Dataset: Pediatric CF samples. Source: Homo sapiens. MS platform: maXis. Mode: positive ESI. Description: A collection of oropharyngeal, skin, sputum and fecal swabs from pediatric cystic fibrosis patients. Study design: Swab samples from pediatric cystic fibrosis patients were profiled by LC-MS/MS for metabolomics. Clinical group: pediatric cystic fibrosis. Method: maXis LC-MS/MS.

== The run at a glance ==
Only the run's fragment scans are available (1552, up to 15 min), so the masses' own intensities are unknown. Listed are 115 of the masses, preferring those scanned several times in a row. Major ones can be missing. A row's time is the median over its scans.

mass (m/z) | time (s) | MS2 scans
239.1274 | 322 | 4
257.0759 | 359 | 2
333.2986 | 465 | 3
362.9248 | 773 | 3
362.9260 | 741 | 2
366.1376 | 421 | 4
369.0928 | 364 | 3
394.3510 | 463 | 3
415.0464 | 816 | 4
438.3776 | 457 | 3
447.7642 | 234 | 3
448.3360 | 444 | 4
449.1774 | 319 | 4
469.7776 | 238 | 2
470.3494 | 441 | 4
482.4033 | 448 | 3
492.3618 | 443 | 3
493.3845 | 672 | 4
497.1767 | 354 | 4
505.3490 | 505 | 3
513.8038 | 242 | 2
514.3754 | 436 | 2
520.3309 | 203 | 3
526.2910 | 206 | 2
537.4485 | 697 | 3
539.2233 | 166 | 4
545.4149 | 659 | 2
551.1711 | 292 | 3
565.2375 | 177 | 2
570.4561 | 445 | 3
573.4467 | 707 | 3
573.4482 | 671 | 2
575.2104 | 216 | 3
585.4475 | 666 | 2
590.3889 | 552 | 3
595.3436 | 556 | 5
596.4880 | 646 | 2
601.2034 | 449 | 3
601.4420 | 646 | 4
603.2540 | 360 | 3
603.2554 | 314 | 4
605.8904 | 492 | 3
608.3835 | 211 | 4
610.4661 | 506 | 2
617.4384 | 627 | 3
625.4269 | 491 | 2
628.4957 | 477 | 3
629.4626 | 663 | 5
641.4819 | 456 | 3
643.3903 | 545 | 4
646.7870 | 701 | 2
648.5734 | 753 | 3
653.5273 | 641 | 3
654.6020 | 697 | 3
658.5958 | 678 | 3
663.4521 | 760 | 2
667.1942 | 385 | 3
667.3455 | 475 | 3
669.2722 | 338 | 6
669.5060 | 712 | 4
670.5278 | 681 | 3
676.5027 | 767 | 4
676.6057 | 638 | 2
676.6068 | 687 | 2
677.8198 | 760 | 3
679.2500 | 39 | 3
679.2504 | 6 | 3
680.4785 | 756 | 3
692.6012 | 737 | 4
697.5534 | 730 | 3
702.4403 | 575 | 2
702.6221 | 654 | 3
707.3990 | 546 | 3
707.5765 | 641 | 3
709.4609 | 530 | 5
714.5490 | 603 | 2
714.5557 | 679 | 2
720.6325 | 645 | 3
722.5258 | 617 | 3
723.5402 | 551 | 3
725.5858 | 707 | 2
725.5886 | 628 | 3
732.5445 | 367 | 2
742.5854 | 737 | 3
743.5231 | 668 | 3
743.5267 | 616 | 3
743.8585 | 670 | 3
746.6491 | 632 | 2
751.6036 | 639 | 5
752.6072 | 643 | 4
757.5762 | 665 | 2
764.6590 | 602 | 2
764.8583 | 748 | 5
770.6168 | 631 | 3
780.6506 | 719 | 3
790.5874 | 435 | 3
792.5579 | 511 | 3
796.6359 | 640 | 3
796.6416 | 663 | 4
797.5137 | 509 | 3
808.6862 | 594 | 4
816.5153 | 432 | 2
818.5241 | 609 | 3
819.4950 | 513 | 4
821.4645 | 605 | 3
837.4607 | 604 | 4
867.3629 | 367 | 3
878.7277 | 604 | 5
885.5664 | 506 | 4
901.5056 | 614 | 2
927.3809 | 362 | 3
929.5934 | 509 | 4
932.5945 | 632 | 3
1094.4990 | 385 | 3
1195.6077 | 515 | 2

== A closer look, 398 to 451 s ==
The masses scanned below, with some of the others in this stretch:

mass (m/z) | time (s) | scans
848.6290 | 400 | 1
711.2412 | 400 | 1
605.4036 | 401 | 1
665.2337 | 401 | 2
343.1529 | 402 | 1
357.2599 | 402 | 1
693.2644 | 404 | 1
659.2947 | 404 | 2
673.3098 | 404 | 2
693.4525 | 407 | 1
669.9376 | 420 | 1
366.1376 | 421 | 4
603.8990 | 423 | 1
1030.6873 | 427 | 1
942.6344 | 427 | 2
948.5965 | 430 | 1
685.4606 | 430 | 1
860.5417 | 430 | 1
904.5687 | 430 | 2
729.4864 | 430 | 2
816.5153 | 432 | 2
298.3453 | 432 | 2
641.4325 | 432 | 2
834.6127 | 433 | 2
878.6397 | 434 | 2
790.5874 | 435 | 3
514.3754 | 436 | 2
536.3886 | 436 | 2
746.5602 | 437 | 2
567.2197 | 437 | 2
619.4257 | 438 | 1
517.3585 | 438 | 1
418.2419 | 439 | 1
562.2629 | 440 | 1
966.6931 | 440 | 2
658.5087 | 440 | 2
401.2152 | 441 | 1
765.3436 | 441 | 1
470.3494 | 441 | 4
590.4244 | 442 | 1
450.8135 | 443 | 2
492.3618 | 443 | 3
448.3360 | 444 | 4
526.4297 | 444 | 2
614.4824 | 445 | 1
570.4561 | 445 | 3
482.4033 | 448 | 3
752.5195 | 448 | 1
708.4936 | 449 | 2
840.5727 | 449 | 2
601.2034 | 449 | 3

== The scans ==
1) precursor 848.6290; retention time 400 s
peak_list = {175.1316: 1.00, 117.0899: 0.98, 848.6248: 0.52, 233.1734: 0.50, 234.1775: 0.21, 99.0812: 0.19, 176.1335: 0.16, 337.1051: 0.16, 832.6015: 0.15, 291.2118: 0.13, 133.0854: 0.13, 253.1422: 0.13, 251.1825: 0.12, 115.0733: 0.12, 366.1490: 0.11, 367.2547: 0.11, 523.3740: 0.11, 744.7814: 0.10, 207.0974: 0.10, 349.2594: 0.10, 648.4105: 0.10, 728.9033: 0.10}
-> [M+NH4]+ of C42H86O15, probably CC(O)COC(C)COC(C)COC(C)COC(C)COC(C)COC(C)COC(C)COC(C)COC(C)COC(C)COC(C)COC(C)COC(C)CO. (p = 0.71).
Chance of each structure for C42H86O15 [M+NH4]+:
  CC(O)COC(C)COC(C)COC(C)COC(C)COC(C)COC(C)COC(C)COC(C)COC(C)COC(C)COC(C)COC(C)COC(C)CO (71%)
  other (29%)
Fragment ions:
  848.6248 precursor
  349.2594 C21H35NO3+•
  253.1422 C14H21O4+
  233.1734 C12H25O4+
  175.1316 C9H19O3+
  133.0854 C6H13O3+
  117.0899 C6H13O2+

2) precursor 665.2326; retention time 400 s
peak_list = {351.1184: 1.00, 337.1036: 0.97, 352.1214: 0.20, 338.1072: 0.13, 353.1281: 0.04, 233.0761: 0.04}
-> Tentative formulas, best first: C34H37N2O12+, score 0.11.

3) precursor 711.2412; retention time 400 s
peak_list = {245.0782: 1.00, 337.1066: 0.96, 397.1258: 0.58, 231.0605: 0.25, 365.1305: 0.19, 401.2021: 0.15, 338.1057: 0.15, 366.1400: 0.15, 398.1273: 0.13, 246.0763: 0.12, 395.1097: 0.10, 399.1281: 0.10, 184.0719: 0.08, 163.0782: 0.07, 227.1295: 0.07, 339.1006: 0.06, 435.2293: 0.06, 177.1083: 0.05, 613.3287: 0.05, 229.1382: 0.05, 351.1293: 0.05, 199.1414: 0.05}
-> Best ion formula, uncertain: C38H40NaO12+. A better scan would help confirm this. (p = 0.75).
Fragment ions:
  366.1400 C29H18+•
  351.1293 C14H23O10+
  339.1006 C23H15O3+
  337.1066 C20H17O5+
  245.0782 C12H14NaO4+

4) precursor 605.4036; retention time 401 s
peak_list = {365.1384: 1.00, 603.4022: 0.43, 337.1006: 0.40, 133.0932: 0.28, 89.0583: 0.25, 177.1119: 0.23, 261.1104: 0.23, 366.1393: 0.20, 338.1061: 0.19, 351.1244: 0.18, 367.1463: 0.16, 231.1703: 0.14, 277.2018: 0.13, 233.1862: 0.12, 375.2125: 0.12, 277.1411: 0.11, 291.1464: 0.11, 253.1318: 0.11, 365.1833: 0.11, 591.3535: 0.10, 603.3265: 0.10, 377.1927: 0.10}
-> Unknown.

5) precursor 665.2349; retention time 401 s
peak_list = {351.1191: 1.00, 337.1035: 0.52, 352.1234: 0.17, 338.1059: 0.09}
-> Tentative formulas, best first: C25H42N2NaO17+, score 0.10.

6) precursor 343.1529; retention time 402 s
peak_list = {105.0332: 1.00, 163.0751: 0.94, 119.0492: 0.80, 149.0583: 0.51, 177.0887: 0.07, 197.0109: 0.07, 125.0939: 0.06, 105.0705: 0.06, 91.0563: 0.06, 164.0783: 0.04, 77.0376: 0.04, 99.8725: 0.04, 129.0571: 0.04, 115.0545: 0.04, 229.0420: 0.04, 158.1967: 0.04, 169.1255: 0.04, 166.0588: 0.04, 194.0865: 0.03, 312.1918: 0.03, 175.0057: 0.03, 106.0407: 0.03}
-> Likely Di(propylene glycol) dibenzoate, CC(COCC(C)OC(=O)c1ccccc1)OC(=O)c1ccccc1 or a close isomer (C20H22O5, [M+H]+). (p = 0.89).
Chance of each structure for C20H22O5 [M+H]+:
  Di(propylene glycol) dibenzoate, CC(COCC(C)OC(=O)c1ccccc1)OC(=O)c1ccccc1 (45%)
  2-(2-benzoyloxypropoxy)propyl benzoate, CC(COC(=O)c1ccccc1)OCC(C)OC(=O)c1ccccc1 (10%)
  3-(3-benzoyloxypropoxy)propyl benzoate, O=C(OCCCOCCCOC(=O)c1ccccc1)c1ccccc1 (8%)
  2-(1-benzoyloxypropan-2-yloxy)propyl benzoate, CC(COC(=O)c1ccccc1)OC(C)COC(=O)c1ccccc1 (3%)
  other (34%)
Fragment ions:
  163.0751 C10H11O2+
  149.0583 C9H9O2+
  119.0492 C8H7O+
  105.0705 C8H9+
  105.0332 C7H5O+
  77.0376 C6H5+

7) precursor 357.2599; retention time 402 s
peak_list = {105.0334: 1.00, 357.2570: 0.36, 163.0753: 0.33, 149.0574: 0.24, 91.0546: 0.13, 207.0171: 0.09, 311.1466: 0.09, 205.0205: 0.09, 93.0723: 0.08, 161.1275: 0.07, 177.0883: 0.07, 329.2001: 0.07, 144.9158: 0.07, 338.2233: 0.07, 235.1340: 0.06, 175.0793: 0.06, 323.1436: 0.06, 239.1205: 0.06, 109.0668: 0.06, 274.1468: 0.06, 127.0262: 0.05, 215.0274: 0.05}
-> Low-mass fragments fit 91.0546 C7H7+.

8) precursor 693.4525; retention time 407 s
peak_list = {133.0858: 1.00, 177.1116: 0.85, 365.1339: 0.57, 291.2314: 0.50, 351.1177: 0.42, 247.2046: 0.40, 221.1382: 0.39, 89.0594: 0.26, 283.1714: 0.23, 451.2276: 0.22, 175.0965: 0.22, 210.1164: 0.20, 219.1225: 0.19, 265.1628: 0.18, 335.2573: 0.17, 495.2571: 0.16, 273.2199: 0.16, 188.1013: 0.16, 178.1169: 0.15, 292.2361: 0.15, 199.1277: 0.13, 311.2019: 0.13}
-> Low-mass fragments fit 133.0858 C6H13O3+, 89.0594 C4H9O2+.

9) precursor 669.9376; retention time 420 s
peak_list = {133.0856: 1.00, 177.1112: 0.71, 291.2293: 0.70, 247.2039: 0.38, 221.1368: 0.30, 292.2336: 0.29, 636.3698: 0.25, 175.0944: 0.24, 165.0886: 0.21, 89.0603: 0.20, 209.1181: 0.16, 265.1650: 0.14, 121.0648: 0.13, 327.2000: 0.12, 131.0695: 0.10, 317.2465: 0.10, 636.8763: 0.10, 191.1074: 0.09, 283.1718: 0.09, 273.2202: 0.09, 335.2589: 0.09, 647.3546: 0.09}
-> Low-mass fragments fit 133.0856 C6H13O3+, 121.0648 C8H9O+.

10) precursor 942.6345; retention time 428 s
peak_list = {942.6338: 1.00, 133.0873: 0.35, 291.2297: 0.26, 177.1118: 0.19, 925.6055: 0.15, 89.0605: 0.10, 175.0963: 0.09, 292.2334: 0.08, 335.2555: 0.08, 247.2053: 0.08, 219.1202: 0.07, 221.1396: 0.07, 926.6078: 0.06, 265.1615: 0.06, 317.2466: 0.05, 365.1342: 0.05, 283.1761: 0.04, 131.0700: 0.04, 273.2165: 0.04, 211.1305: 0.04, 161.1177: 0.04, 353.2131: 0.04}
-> Best ion formula, uncertain: C47H92NO17+. (p = 0.51).
Fragment ions:
  942.6338 precursor
  925.6055 C47H89O17+ (loss of NH3)
  353.2131 C26H27N+•
  335.2555 C21H35O3+
  317.2466 C21H33O2+
  291.2297 C19H31O2+
  283.1761 C15H25NO4+•
  247.2053 C17H27O+
  221.1396 C13H19NO2+•
  177.1118 C8H17O4+
  175.0963 C8H15O4+
  161.1177 C8H17O3+
  131.0700 C6H11O3+

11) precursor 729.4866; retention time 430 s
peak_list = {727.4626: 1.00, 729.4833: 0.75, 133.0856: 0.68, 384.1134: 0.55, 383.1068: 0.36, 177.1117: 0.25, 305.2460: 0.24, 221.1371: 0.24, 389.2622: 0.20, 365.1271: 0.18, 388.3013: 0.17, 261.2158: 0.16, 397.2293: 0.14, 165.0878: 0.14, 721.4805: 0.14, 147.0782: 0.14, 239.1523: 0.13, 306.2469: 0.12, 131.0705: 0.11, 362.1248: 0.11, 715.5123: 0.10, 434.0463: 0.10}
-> Low-mass fragments fit 133.0856 C6H13O3+, 131.0705 C6H11O3+.

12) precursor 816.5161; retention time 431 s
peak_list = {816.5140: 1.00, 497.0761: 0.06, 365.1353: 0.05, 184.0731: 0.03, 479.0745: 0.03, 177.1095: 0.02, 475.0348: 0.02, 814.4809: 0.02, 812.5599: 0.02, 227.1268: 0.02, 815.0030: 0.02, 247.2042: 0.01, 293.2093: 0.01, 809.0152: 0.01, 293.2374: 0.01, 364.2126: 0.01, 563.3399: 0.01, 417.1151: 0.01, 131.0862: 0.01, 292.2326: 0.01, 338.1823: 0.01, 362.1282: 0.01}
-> Best ion formula, uncertain: C46H75NO9P+. A better scan would help confirm this.

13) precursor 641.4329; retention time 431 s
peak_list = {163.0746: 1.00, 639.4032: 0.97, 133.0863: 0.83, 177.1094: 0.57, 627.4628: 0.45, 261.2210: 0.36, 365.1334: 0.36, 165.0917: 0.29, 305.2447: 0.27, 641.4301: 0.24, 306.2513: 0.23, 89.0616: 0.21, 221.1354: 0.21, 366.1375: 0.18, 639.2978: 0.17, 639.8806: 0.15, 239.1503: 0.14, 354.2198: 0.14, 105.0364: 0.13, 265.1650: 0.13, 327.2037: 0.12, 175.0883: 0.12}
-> Low-mass fragments fit 133.0863 C6H13O3+.

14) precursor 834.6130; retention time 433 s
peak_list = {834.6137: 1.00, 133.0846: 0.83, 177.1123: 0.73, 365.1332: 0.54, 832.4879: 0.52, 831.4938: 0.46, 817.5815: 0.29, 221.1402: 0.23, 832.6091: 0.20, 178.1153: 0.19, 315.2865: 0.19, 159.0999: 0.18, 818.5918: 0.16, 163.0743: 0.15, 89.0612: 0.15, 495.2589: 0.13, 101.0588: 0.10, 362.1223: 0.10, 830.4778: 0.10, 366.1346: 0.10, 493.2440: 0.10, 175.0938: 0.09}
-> Best ion formula, uncertain: C41H88NO15+. A better scan would help confirm this.

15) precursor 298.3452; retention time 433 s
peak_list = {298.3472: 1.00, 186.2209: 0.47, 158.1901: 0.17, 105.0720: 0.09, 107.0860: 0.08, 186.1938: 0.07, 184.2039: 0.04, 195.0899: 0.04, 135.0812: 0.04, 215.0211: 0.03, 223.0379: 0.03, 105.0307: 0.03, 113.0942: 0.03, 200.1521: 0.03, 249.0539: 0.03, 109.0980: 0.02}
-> Best ion formula, uncertain: C20H44N+. (p = 0.88).
Fragment ions:
  298.3472 precursor
  186.2209 C12H28N+
  158.1901 C10H24N+

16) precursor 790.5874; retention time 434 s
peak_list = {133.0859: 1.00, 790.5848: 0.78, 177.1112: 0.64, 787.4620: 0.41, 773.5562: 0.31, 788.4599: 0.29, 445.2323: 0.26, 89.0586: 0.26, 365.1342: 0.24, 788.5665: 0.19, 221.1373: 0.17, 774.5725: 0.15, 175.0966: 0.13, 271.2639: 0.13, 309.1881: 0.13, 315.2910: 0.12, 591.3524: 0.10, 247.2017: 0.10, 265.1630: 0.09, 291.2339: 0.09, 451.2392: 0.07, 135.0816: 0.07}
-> Best ion formula, uncertain: C39H84NO14+. (p = 0.68).
Chance of each structure for C39H80O14 [M+NH4]+:
  CCCCCCCCCCCCCOCCOCCOCCOCCOCCOCCOCCOCCOCCOCCOCCOCCOCCO (27%)
  CC(C)CCCCCCCCCCOCCOCCOCCOCCOCCOCCOCCOCCOCCOCCOCCOCCOCCO (3%)
  other (70%)
Fragment ions:
  790.5848 precursor
  773.5562 C39H81O14+ (loss of NH3)
  315.2910 C22H37N+•
  265.1630 C12H25O6+
  221.1373 C10H21O5+
  177.1112 C8H17O4+
  175.0966 C8H15O4+
  133.0859 C6H13O3+
  89.0586 C4H9O2+

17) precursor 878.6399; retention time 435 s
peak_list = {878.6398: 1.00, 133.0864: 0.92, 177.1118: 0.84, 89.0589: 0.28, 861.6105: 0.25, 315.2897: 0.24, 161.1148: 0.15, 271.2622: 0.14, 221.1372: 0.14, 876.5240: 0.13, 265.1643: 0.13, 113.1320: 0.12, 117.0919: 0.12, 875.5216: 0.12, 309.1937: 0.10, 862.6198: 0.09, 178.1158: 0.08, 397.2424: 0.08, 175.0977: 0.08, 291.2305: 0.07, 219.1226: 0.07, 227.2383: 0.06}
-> Likely CCCCCCCCCCCCCOCCOCCOCCOCCOCCOCCOCCOCCOCCOCCOCCOCCOCCOCCOCCO or a close isomer (C43H88O16, [M+NH4]+). (p = 0.71). Likely class: Organooxygen compounds.
Fragment ions:
  878.6398 precursor
  861.6105 C43H89O16+ (loss of NH3)
  397.2424 C18H37O9+
  315.2897 C19H39O3+
  309.1937 C17H27NO4+•
  291.2305 C19H31O2+
  271.2622 C17H35O2+
  265.1643 C12H25O6+
  221.1372 C10H21O5+
  219.1226 C10H19O5+
  177.1118 C8H17O4+
  133.0864 C6H13O3+
  113.1320 C8H17+
  89.0589 C4H9O2+

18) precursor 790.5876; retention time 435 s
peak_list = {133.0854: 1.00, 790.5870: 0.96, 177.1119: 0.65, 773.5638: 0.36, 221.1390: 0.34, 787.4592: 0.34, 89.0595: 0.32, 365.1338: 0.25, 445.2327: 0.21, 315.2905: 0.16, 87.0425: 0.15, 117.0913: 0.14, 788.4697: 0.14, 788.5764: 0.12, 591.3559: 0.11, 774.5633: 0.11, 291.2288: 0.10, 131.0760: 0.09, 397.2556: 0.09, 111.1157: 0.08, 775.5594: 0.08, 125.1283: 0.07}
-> Best ion formula, uncertain: C39H84NO14+. (p = 0.57).
Fragment ions:
  790.5870 precursor
  773.5638 C39H81O14+ (loss of NH3)
  591.3559 C26H55O14+
  397.2556 C22H37O6+
  315.2905 C22H37N+•
  177.1119 C8H17O4+
  133.0854 C6H13O3+
  117.0913 C6H13O2+
  111.1157 C8H15+
  89.0595 C4H9O2+

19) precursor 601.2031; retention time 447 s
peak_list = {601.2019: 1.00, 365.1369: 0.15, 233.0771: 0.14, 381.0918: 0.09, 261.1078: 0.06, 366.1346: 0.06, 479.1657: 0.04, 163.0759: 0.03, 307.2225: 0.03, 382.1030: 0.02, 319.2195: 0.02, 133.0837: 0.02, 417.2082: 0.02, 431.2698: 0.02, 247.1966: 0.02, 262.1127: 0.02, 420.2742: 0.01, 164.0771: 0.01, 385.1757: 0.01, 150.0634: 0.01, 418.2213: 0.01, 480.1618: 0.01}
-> Best ion formula, uncertain: C32H34NaO10+. A better scan would help confirm this. (p = 0.81).
Fragment ions:
  601.2019 precursor
  479.1657 C25H28NaO8+
  385.1757 C24H26NaO3+
  381.0918 C19H18NaO7+
  365.1369 C22H21O5+
  261.1078 C13H18NaO4+
  233.0771 C11H14NaO4+
  163.0759 C10H11O2+

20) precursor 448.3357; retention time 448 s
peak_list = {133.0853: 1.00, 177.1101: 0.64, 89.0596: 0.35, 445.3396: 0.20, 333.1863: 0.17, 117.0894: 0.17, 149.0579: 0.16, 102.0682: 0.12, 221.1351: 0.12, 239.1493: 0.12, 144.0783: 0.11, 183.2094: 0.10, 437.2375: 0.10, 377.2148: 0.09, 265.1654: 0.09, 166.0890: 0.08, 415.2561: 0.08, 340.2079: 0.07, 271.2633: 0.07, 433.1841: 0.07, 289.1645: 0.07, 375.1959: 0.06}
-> Low-mass fragments fit 89.0596 C4H9O2+.

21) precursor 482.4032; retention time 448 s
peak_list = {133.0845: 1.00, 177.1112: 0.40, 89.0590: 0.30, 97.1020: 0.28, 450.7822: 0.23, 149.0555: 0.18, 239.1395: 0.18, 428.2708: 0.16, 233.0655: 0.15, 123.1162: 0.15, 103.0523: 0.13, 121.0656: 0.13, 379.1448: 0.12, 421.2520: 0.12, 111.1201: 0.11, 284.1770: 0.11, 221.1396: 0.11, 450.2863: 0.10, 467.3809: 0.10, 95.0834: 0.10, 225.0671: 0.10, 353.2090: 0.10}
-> The ion is C25H56NO7+. A better scan would help confirm this.

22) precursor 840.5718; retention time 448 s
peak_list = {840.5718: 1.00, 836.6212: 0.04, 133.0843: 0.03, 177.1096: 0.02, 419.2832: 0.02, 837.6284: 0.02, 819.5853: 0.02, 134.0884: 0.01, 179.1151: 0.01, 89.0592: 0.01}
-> Best ion formula, uncertain: C46H83NO10P+. A better scan would help confirm this.

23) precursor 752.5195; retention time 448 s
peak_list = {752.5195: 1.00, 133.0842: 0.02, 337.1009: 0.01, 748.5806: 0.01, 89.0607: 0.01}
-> Best ion formula, uncertain: C42H75NO8P+. A better scan would help confirm this.

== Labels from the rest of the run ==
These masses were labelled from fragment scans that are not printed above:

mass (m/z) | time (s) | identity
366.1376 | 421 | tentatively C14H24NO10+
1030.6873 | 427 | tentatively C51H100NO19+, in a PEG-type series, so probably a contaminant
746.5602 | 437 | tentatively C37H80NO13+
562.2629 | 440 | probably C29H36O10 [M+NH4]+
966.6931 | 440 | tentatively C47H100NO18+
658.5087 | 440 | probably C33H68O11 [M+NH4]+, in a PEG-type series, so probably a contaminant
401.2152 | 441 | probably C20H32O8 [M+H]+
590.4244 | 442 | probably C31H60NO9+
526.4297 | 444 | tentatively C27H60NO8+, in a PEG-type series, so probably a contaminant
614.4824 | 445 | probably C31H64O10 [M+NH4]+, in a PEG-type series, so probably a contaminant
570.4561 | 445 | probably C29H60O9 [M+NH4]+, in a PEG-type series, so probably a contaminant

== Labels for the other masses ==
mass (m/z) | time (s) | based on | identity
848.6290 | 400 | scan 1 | likely CC(O)COC(C)COC(C)COC(C)COC(C)COC(C)COC(C)COC(C)COC(C)COC(C)COC(C)COC(C)COC(C)COC(C)CO, C42H86O15 [M+NH4]+, usually a lab contaminant
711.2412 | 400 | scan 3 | tentatively C38H40NaO12+
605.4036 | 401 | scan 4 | unknown
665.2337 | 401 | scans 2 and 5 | unknown
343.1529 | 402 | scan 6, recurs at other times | likely Di(propylene glycol) dibenzoate or an isomer, C20H22O5 [M+H]+, usually a lab contaminant (perhaps background, or a peak's tail)
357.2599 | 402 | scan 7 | unknown
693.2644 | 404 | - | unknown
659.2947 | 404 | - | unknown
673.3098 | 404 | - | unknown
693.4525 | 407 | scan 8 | unknown
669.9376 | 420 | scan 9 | unknown
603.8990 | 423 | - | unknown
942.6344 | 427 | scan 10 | tentatively C47H92NO17+, in a PEG-type series, so probably a contaminant
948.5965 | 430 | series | probably an ethoxylated polymer, one of a series with steps of C2H4O
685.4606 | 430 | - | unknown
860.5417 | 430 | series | probably an ethoxylated polymer, one of a series with steps of C2H4O
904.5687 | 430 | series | probably an ethoxylated polymer, one of a series with steps of C2H4O
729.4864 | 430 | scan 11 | unknown
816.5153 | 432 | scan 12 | tentatively C46H75NO9P+, in a PEG-type series, so probably a contaminant
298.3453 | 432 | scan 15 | tentatively C20H44N+
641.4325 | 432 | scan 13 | unknown
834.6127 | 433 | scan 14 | tentatively C41H88NO15+
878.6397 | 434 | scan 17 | likely CCCCCCCCCCCCCOCCOCCOCCOCCOCCOCCOCCOCCOCCOCCOCCOCCOCCOCCOCCO or an isomer, C43H88O16 [M+NH4]+, usually a lab contaminant
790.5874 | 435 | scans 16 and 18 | tentatively C39H84NO14+
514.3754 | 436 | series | probably an ethoxylated polymer, one of a series with steps of C2H4O
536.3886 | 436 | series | probably an ethoxylated polymer, one of a series with steps of C2H4O
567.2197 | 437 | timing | probably [M+Na]+ of the molecule that gives 562.2629 (C29H36O10)
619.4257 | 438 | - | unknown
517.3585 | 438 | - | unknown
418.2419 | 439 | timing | probably [M+NH4]+ of the molecule that gives 401.2152 (C20H32O8)
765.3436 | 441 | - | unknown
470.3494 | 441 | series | probably an ethoxylated polymer, one of a series with steps of C2H4O
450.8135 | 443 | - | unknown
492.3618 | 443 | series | probably an ethoxylated polymer, one of a series with steps of C2H4O
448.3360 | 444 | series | probably an ethoxylated polymer, one of a series with steps of C2H4O
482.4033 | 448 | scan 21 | probably C25H56NO7+, in a PEG-type series, so probably a contaminant
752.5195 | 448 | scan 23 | tentatively C42H75NO8P+
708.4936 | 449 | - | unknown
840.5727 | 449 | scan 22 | tentatively C46H83NO10P+
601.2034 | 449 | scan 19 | tentatively C32H34NaO10+

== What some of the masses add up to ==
- At 440 s, 2 masses probably come from one molecule, C29H36O10: 562.2629 [M+NH4]+ and 567.2197 [M+Na]+.
- At 441 s, 2 masses probably come from one molecule, C20H32O8: 401.2152 [M+H]+ and 418.2419 [M+NH4]+.